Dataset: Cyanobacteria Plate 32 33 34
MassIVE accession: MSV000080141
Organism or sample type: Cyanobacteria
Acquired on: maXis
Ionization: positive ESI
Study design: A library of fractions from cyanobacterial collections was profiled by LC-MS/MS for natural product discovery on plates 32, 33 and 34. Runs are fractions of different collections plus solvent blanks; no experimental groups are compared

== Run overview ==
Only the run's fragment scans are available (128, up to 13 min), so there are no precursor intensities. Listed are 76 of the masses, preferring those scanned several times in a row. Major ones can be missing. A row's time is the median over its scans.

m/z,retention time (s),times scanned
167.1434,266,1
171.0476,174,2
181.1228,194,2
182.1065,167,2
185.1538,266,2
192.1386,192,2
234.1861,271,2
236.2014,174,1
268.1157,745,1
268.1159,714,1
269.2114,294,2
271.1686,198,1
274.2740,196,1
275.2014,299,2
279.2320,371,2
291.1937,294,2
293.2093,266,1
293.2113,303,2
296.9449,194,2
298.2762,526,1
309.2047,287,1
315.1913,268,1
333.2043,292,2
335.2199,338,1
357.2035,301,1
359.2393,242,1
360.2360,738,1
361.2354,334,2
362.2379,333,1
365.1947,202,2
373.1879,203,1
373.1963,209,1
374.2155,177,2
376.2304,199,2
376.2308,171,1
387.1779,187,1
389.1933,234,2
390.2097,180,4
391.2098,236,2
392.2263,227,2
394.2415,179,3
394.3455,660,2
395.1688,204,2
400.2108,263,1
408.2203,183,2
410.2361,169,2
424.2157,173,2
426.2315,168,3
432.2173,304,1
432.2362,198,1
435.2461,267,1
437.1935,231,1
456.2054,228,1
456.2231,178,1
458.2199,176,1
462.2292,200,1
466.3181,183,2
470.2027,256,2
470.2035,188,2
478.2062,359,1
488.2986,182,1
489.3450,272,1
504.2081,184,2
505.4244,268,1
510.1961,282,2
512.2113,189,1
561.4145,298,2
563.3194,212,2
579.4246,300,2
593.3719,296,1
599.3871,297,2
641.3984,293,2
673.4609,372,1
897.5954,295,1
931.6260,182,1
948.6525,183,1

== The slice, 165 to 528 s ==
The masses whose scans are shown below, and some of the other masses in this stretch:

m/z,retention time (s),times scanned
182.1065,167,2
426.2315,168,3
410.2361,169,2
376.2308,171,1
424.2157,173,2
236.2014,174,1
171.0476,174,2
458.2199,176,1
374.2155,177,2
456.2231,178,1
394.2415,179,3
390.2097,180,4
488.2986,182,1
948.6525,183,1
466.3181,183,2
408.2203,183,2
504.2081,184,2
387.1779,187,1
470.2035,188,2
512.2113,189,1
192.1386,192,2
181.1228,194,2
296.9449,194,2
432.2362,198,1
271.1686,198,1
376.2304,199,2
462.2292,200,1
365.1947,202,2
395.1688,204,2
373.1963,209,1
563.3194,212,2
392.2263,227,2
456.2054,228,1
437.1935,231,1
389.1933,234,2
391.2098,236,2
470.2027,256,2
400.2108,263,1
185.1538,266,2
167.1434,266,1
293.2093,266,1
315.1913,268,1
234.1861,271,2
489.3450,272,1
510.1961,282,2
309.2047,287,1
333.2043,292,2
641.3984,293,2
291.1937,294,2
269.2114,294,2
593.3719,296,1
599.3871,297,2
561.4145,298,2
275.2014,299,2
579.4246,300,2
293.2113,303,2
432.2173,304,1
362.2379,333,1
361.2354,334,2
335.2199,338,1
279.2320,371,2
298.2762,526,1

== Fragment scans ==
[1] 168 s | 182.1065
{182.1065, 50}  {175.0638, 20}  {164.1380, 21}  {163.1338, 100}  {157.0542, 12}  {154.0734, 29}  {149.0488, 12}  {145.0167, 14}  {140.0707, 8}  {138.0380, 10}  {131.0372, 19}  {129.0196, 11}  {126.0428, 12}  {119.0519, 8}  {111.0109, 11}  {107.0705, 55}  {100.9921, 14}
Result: Losses from the precursor: C4H8 to 126.0428. No formula scored well. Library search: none.

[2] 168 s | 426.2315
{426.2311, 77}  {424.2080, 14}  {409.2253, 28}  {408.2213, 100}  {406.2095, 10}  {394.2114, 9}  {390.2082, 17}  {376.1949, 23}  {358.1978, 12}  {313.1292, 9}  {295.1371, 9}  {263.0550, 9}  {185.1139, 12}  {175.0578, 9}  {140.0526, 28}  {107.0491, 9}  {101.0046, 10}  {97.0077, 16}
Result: Tentative composition C22H36NO5S+. This scan alone may not settle the call.
Peaks:
- 101.0046 C4H5OS+
- 107.0491 C7H7O+
- 140.0526 C7H10NS+
- 175.0578 C11H11S+
- 295.1371 C16H23O3S+
- 376.1949 C21H30NO3S+
- 390.2082 C22H32NO3S+ (loss of 2 H2O)
- 408.2213 C22H34NO4S+ (loss of H2O)
- 426.2311 precursor

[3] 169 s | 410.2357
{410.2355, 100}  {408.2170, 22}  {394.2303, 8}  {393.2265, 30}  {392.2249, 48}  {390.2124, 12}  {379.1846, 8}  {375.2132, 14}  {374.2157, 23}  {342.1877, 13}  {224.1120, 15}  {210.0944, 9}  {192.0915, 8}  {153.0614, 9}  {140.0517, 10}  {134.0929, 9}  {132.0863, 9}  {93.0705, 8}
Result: Tentative composition C22H36NO4S+.
Peaks:
- 93.0705 C7H9+
- 140.0517 C7H10NS+
- 153.0614 C8H11NS+•
- 210.0944 C11H16NOS+
- 342.1877 C21H28NOS+
- 374.2157 C22H32NO2S+ (loss of 2 H2O)
- 392.2249 C22H34NO3S+ (loss of H2O)
- 410.2355 precursor

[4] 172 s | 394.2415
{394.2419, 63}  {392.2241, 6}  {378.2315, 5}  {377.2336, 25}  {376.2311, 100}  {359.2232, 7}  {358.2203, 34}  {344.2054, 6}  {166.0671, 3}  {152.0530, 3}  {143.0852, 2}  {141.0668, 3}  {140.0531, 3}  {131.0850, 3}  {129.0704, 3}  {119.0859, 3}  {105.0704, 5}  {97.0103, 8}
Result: Tentative composition C22H36NO3S+. This scan alone may not settle the call.
Peaks:
- 97.0103 C5H5S+
- 105.0704 C8H9+
- 344.2054 C21H30NOS+
- 358.2203 C22H32NOS+ (loss of 2 H2O)
- 376.2311 C22H34NO2S+ (loss of H2O)
- 394.2419 precursor

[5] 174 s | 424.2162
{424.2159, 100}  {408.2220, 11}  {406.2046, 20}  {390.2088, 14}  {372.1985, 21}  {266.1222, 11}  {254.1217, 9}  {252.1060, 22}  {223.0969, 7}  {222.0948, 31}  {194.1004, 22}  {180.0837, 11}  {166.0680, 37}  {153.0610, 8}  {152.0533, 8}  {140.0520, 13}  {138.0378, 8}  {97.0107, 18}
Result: Losses from the precursor: H2O to 406.2046. Candidate ion formulas, none certain: C22H34NO5S+, score 0.83. If right, neutral C22H33NO5S, [M+H]+. Under C22H34NO5S+: assigned product ions: 406.2046 C22H32NO4S+, 266.1222 C14H20NO2S+, 254.1217 C13H20NO2S+, 252.1060 C13H18NO2S+, 222.0948 C12H16NOS+, 194.1004 C11H16NS+, 180.0837 C10H14NS+, 166.0680 C9H12NS+, 152.0533 C8H10NS+, 140.0520 C7H10NS+, 138.0378 C7H8NS+, 97.0107 C5H5S+. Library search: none.

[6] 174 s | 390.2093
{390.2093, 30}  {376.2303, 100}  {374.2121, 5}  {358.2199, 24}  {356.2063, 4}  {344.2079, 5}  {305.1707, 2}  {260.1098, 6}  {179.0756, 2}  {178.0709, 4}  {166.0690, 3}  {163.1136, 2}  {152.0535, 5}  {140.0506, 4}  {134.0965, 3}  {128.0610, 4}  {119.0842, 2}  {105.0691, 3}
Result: Tentative composition C22H32NO3S+. This scan alone may not settle the call. Some main peaks are unassigned, so the spectrum may be mixed.

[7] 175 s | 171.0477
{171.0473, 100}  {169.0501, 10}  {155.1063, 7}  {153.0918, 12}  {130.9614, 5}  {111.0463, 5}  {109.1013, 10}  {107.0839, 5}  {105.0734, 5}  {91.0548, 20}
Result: Composition C8H11O2S+; not identified further. This scan alone may not settle the call.

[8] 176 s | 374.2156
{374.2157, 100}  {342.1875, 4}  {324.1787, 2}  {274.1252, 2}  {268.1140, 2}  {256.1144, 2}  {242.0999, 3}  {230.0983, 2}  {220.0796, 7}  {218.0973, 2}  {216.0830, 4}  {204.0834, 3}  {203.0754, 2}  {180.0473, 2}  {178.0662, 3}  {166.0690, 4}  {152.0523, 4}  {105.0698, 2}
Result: Losses from the precursor: CH4O to 342.1875. Candidate ion formulas, none certain: C22H32NO2S+, score 0.68. If right, neutral C22H31NO2S, [M+H]+. Under C22H32NO2S+: fragment formulas: 342.1875 C21H28NOS+, 324.1787 C21H26NS+, 274.1252 C16H20NOS+, 256.1144 C16H18NS+, 242.0999 C15H16NS+, 230.0983 C14H16NS+, 220.0796 C12H14NOS+, 216.0830 C13H14NS+, 204.0834 C12H14NS+, 180.0473 C9H10NOS+, 178.0662 C13H8N+, 166.0690 C9H12NS+, 152.0523 C8H10NS+, 105.0698 C8H9+. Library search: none.

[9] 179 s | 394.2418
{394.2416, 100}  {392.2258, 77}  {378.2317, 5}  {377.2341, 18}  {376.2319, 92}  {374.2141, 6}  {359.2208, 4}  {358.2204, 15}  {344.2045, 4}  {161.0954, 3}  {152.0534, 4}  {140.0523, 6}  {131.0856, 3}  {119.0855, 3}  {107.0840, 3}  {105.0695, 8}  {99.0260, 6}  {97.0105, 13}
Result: Tentative composition C22H36NO3S+. This scan alone may not settle the call.
Peaks:
- 97.0105 C5H5S+
- 99.0260 C5H7S+
- 105.0695 C8H9+
- 140.0523 C7H10NS+
- 152.0534 C8H10NS+
- 344.2045 C21H30NOS+
- 358.2204 C22H32NOS+ (loss of 2 H2O)
- 376.2319 C22H34NO2S+ (loss of H2O)
- 394.2416 precursor

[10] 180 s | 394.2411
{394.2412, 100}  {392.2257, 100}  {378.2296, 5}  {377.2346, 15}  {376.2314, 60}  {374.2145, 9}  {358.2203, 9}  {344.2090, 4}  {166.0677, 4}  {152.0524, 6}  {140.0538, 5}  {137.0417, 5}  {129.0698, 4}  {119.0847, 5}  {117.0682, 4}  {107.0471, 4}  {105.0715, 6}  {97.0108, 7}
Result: Tentative composition C22H36NO3S+. This scan alone may not settle the call.

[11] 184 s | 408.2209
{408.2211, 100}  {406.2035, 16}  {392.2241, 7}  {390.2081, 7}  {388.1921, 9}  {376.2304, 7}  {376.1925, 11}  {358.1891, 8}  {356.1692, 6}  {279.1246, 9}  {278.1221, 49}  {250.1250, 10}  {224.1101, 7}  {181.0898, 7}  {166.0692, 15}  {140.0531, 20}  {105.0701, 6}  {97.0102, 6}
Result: Losses from the precursor: H2O to 390.2081, CH4O to 376.1925. Candidate ion formulas, none certain: C22H34NO4S+, score 0.84. If right, neutral C22H33NO4S, [M+H]+. Under C22H34NO4S+: assigned product ions: 390.2081 C22H32NO3S+, 376.1925 C21H30NO3S+, 356.1692 C21H26NO2S+, 278.1221 C15H20NO2S+, 250.1250 C14H20NOS+, 224.1101 C12H18NOS+, 181.0898 C7H17O3S+, 166.0692 C9H12NS+, 140.0531 C7H10NS+, 105.0701 C8H9+, 97.0102 C5H5S+. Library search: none.

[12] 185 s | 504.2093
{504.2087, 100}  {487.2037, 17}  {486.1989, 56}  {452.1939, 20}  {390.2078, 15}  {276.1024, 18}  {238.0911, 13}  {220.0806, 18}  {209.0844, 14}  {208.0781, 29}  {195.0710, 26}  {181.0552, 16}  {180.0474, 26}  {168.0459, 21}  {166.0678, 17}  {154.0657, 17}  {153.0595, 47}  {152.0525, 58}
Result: Losses from the precursor: H2O to 486.1989. Candidate ion formulas, none certain: C23H38NO7S2+, score 0.59. Under C23H38NO7S2+: fragment formulas: 486.1989 C23H36NO6S2+, 390.2078 C22H32NO3S+, 276.1024 C18H14NO2+, 220.0806 C8H14NO6+, 208.0781 C11H14NOS+, 180.0474 C9H10NOS+, 166.0678 C9H12NS+, 152.0525 C8H10NS+. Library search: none.

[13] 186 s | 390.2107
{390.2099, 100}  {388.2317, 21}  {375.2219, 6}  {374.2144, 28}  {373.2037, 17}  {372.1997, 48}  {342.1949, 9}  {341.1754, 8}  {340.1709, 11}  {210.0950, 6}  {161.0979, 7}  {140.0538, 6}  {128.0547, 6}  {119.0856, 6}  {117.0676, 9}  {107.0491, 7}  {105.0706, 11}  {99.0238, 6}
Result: Losses from the precursor: H2O to 372.1997. Small ions: 119.0856 C9H11+, 105.0706 C8H9+. No formula scored well. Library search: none.

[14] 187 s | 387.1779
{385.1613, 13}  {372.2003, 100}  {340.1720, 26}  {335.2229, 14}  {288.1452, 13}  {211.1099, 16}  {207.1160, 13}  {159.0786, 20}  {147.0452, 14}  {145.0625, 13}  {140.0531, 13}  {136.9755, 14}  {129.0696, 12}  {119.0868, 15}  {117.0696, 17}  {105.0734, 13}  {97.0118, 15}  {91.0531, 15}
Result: Tentative composition C20H28NaO6+. Some main peaks are unassigned, so the spectrum may be mixed.

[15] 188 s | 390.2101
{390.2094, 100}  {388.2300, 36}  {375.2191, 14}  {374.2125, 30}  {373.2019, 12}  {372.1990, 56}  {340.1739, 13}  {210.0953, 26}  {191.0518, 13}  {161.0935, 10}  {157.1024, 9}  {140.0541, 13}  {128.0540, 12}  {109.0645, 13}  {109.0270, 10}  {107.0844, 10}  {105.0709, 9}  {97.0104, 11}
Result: Tentative composition C22H32NO3S+. This ion alone may not settle the call.

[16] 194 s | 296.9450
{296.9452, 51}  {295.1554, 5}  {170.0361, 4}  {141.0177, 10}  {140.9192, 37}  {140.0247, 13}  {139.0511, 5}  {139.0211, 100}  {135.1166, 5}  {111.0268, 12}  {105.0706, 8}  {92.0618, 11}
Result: No formula scored well. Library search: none.

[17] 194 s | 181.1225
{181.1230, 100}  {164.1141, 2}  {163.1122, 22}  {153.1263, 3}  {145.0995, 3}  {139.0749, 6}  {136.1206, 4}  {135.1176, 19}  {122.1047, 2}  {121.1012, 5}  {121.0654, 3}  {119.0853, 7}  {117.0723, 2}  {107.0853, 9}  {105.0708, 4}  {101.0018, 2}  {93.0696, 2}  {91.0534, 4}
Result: Likely Dihydroactinidiolide, CC1(C)CCCC2(C)OC(=O)C=C12 (C11H16O2, [M+H]+). Class: Benzofurans.
Peaks:
- 91.0534 C7H7+ (loss of C4H10O2)
- 93.0696 C7H9+ (loss of C4H8O2)
- 105.0708 C8H9+ (loss of C3H8O2)
- 107.0853 C8H11+ (loss of C3H6O2)
- 119.0853 C9H11+ (loss of C2H6O2)
- 121.0654 C8H9O+ (loss of C3H8O)
- 121.1012 C9H13+ (loss of C2H4O2)
- 135.1176 C10H15+ (loss of CH2O2)
- 139.0749 C8H11O2+ (loss of C3H6)
- 153.1263 C10H17O+ (loss of CO)
- 163.1122 C11H15O+ (loss of H2O)
- 181.1230 precursor
Candidates for C11H16O2 [M+H]+, with the chance of each:
- 0.81 Dihydroactinidiolide, CC1(C)CCCC2(C)OC(=O)C=C12
- 0.19 none of these

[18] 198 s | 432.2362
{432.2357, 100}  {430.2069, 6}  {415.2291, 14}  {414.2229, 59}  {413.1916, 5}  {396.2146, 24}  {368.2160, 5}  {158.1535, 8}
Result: Losses from the precursor: H2O to 414.2229, 2 H2O to 396.2146. Candidate ion formulas, none certain: C19H34N3O8+, score 0.11. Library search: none.

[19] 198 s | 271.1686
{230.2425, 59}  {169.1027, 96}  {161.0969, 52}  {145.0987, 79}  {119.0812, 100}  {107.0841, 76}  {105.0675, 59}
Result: Tentative composition C18H23O2+. This scan alone may not settle the call.

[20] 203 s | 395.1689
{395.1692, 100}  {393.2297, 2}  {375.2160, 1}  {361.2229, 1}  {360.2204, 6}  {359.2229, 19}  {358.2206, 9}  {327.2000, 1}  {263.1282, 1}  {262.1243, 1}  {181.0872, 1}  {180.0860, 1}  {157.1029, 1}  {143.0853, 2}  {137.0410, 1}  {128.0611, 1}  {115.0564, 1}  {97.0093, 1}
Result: Composition C18H28NaO8+; not identified further. This ion alone may not settle the call.

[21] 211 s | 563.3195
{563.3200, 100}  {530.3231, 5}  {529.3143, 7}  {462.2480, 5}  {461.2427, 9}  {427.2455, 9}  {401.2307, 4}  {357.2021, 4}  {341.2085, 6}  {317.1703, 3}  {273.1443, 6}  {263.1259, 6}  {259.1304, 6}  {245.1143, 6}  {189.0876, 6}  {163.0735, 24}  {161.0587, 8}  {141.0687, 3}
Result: No formula scored well. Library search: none.

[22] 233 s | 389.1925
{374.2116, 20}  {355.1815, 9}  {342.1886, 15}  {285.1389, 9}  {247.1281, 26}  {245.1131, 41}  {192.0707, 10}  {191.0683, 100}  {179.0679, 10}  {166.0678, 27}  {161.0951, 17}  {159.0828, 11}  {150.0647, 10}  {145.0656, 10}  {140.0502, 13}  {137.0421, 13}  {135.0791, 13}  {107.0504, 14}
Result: No formula scored well. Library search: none.

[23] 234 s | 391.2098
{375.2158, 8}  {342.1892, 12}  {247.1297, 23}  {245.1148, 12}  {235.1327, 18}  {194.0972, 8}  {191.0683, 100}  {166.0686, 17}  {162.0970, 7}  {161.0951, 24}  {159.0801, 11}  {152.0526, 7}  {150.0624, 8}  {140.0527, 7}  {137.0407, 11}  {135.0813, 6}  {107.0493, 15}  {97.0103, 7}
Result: Small ions: 135.0813 C9H11O+. No formula scored well. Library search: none.

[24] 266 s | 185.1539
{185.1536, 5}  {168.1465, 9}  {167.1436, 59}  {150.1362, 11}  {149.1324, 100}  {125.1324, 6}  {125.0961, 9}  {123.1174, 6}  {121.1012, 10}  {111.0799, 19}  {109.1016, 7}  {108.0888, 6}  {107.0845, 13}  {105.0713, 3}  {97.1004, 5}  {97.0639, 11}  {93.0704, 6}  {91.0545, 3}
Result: [M+H]+ of C11H20O2; probably delta-Undecalactone, CCCCCCC1CCCC(=O)O1 or a near isomer. Class: Lactones.
Peaks:
- 93.0704 C7H9+
- 97.0639 C6H9O+ (loss of C5H12O)
- 97.1004 C7H13+ (loss of C4H8O2)
- 107.0845 C8H11+
- 109.1016 C8H13+ (loss of C3H8O2)
- 111.0799 C7H11O+ (loss of C4H10O)
- 121.1012 C9H13+
- 123.1174 C9H15+ (loss of C2H6O2)
- 125.0961 C8H13O+ (loss of C3H8O)
- 125.1324 C9H17+ (loss of C2H4O2)
- 149.1324 C11H17+ (loss of 2 H2O)
- 167.1436 C11H19O+ (loss of H2O)
- 185.1536 precursor
Candidates for C11H20O2 [M+H]+, with the chance of each:
- 0.39 delta-Undecalactone, CCCCCCC1CCCC(=O)O1
- 0.07 CCCCCCC1(C)CCC(=O)O1
- 0.54 none of these

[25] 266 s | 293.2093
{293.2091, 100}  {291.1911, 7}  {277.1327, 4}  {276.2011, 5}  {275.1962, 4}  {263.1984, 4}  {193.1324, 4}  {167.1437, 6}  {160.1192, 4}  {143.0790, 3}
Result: Tentative composition C18H29O3+. This scan alone may not settle the call.

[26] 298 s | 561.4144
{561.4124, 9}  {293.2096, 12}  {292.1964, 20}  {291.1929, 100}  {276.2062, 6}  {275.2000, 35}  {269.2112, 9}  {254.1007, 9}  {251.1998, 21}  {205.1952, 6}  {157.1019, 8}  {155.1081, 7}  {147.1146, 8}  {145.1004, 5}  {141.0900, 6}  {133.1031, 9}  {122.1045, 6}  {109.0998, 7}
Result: Tentative composition C34H57O6+. This scan alone may not settle the call.

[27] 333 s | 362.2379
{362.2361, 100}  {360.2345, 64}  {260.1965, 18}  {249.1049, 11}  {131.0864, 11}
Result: Tentative composition C20H34NaO4+. The selected precursor is its M+1 isotope peak.

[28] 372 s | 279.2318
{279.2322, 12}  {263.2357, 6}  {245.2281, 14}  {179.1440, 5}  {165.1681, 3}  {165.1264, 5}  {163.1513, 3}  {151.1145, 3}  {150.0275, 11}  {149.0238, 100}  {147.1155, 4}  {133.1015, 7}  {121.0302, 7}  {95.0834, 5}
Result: Tentative composition C18H31O2+. This scan alone may not settle the call. Some main peaks are unassigned, so the spectrum may be mixed.

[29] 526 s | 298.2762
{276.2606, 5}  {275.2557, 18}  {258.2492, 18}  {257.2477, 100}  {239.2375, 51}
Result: Tentative composition C18H36NO2+. This scan alone may not settle the call.
Peaks:
- 239.2375 C16H31O+ (loss of C2H5NO)
- 257.2477 C16H33O2+ (loss of C2H3N)

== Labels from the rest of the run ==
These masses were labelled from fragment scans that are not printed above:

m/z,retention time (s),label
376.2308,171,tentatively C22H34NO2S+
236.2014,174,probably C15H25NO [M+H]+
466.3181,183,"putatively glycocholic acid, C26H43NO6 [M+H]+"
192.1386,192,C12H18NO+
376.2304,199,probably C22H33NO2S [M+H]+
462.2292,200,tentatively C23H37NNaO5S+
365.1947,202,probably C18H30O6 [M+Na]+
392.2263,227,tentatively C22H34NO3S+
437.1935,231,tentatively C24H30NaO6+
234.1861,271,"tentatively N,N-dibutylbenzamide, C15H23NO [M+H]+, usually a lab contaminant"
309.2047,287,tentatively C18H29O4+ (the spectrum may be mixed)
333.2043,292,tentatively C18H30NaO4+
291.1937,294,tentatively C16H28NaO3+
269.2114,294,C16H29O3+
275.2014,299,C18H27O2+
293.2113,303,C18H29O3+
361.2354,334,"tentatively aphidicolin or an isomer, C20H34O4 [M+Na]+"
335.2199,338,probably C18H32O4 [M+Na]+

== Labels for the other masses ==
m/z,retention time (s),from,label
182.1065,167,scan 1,no label
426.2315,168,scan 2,tentatively C22H36NO5S+
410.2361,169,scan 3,tentatively C22H36NO4S+
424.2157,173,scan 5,no label
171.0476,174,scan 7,probably C8H11O2S+
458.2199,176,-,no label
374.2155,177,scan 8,no label
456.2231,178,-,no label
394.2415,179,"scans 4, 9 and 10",tentatively C22H36NO3S+
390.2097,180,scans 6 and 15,tentatively C22H32NO3S+ (the spectrum may be mixed)
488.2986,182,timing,probably [M+Na]+ of the molecule that gives 466.3181 (putatively glycocholic acid)
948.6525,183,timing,probably [2M+NH4]+ of the molecule that gives 466.3181 (putatively glycocholic acid)
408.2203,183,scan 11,no label
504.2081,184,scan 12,no label
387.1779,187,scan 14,tentatively C20H28NaO6+ (the spectrum may be mixed)
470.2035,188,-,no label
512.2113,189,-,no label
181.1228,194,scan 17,"likely Dihydroactinidiolide, C11H16O2 [M+H]+"
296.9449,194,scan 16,no label
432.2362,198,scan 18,no label
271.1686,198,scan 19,tentatively C18H23O2+
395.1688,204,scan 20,probably C18H28NaO8+
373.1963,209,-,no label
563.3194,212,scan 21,no label
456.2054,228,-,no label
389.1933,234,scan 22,no label
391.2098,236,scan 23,no label
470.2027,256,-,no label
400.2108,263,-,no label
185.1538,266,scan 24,"likely delta-Undecalactone or an isomer, C11H20O2 [M+H]+"
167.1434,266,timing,probably [M+H-H2O]+ of the molecule that gives 185.1538 (likely delta-Undecalactone or an isomer)
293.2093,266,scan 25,tentatively C18H29O3+
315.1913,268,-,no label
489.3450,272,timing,"probably [2M+Na]+ of the molecule that gives 234.1861 (tentatively N,N-dibutylbenzamide), usually a lab contaminant"
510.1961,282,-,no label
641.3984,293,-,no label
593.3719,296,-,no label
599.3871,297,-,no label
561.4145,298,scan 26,tentatively C34H57O6+
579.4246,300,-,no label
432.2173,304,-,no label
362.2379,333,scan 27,perhaps an isotope peak of C20H34NaO4+
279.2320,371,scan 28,tentatively C18H31O2+ (the spectrum may be mixed)
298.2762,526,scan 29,tentatively C18H36NO2+

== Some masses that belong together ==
- At 183 s, 3 masses probably come from one molecule, putatively glycocholic acid (C26H43NO6): 466.3181 [M+H]+, 488.2986 [M+Na]+ and 948.6525 [2M+NH4]+.
- At 266 s, 2 masses probably come from one molecule, likely delta-Undecalactone or an isomer (C11H20O2): 185.1538 [M+H]+ and 167.1434 [M+H-H2O]+.
- At 271 s, 2 masses probably come from one molecule, tentatively N,N-dibutylbenzamide (C15H23NO), usually a lab contaminant: 234.1861 [M+H]+ and 489.3450 [2M+Na]+.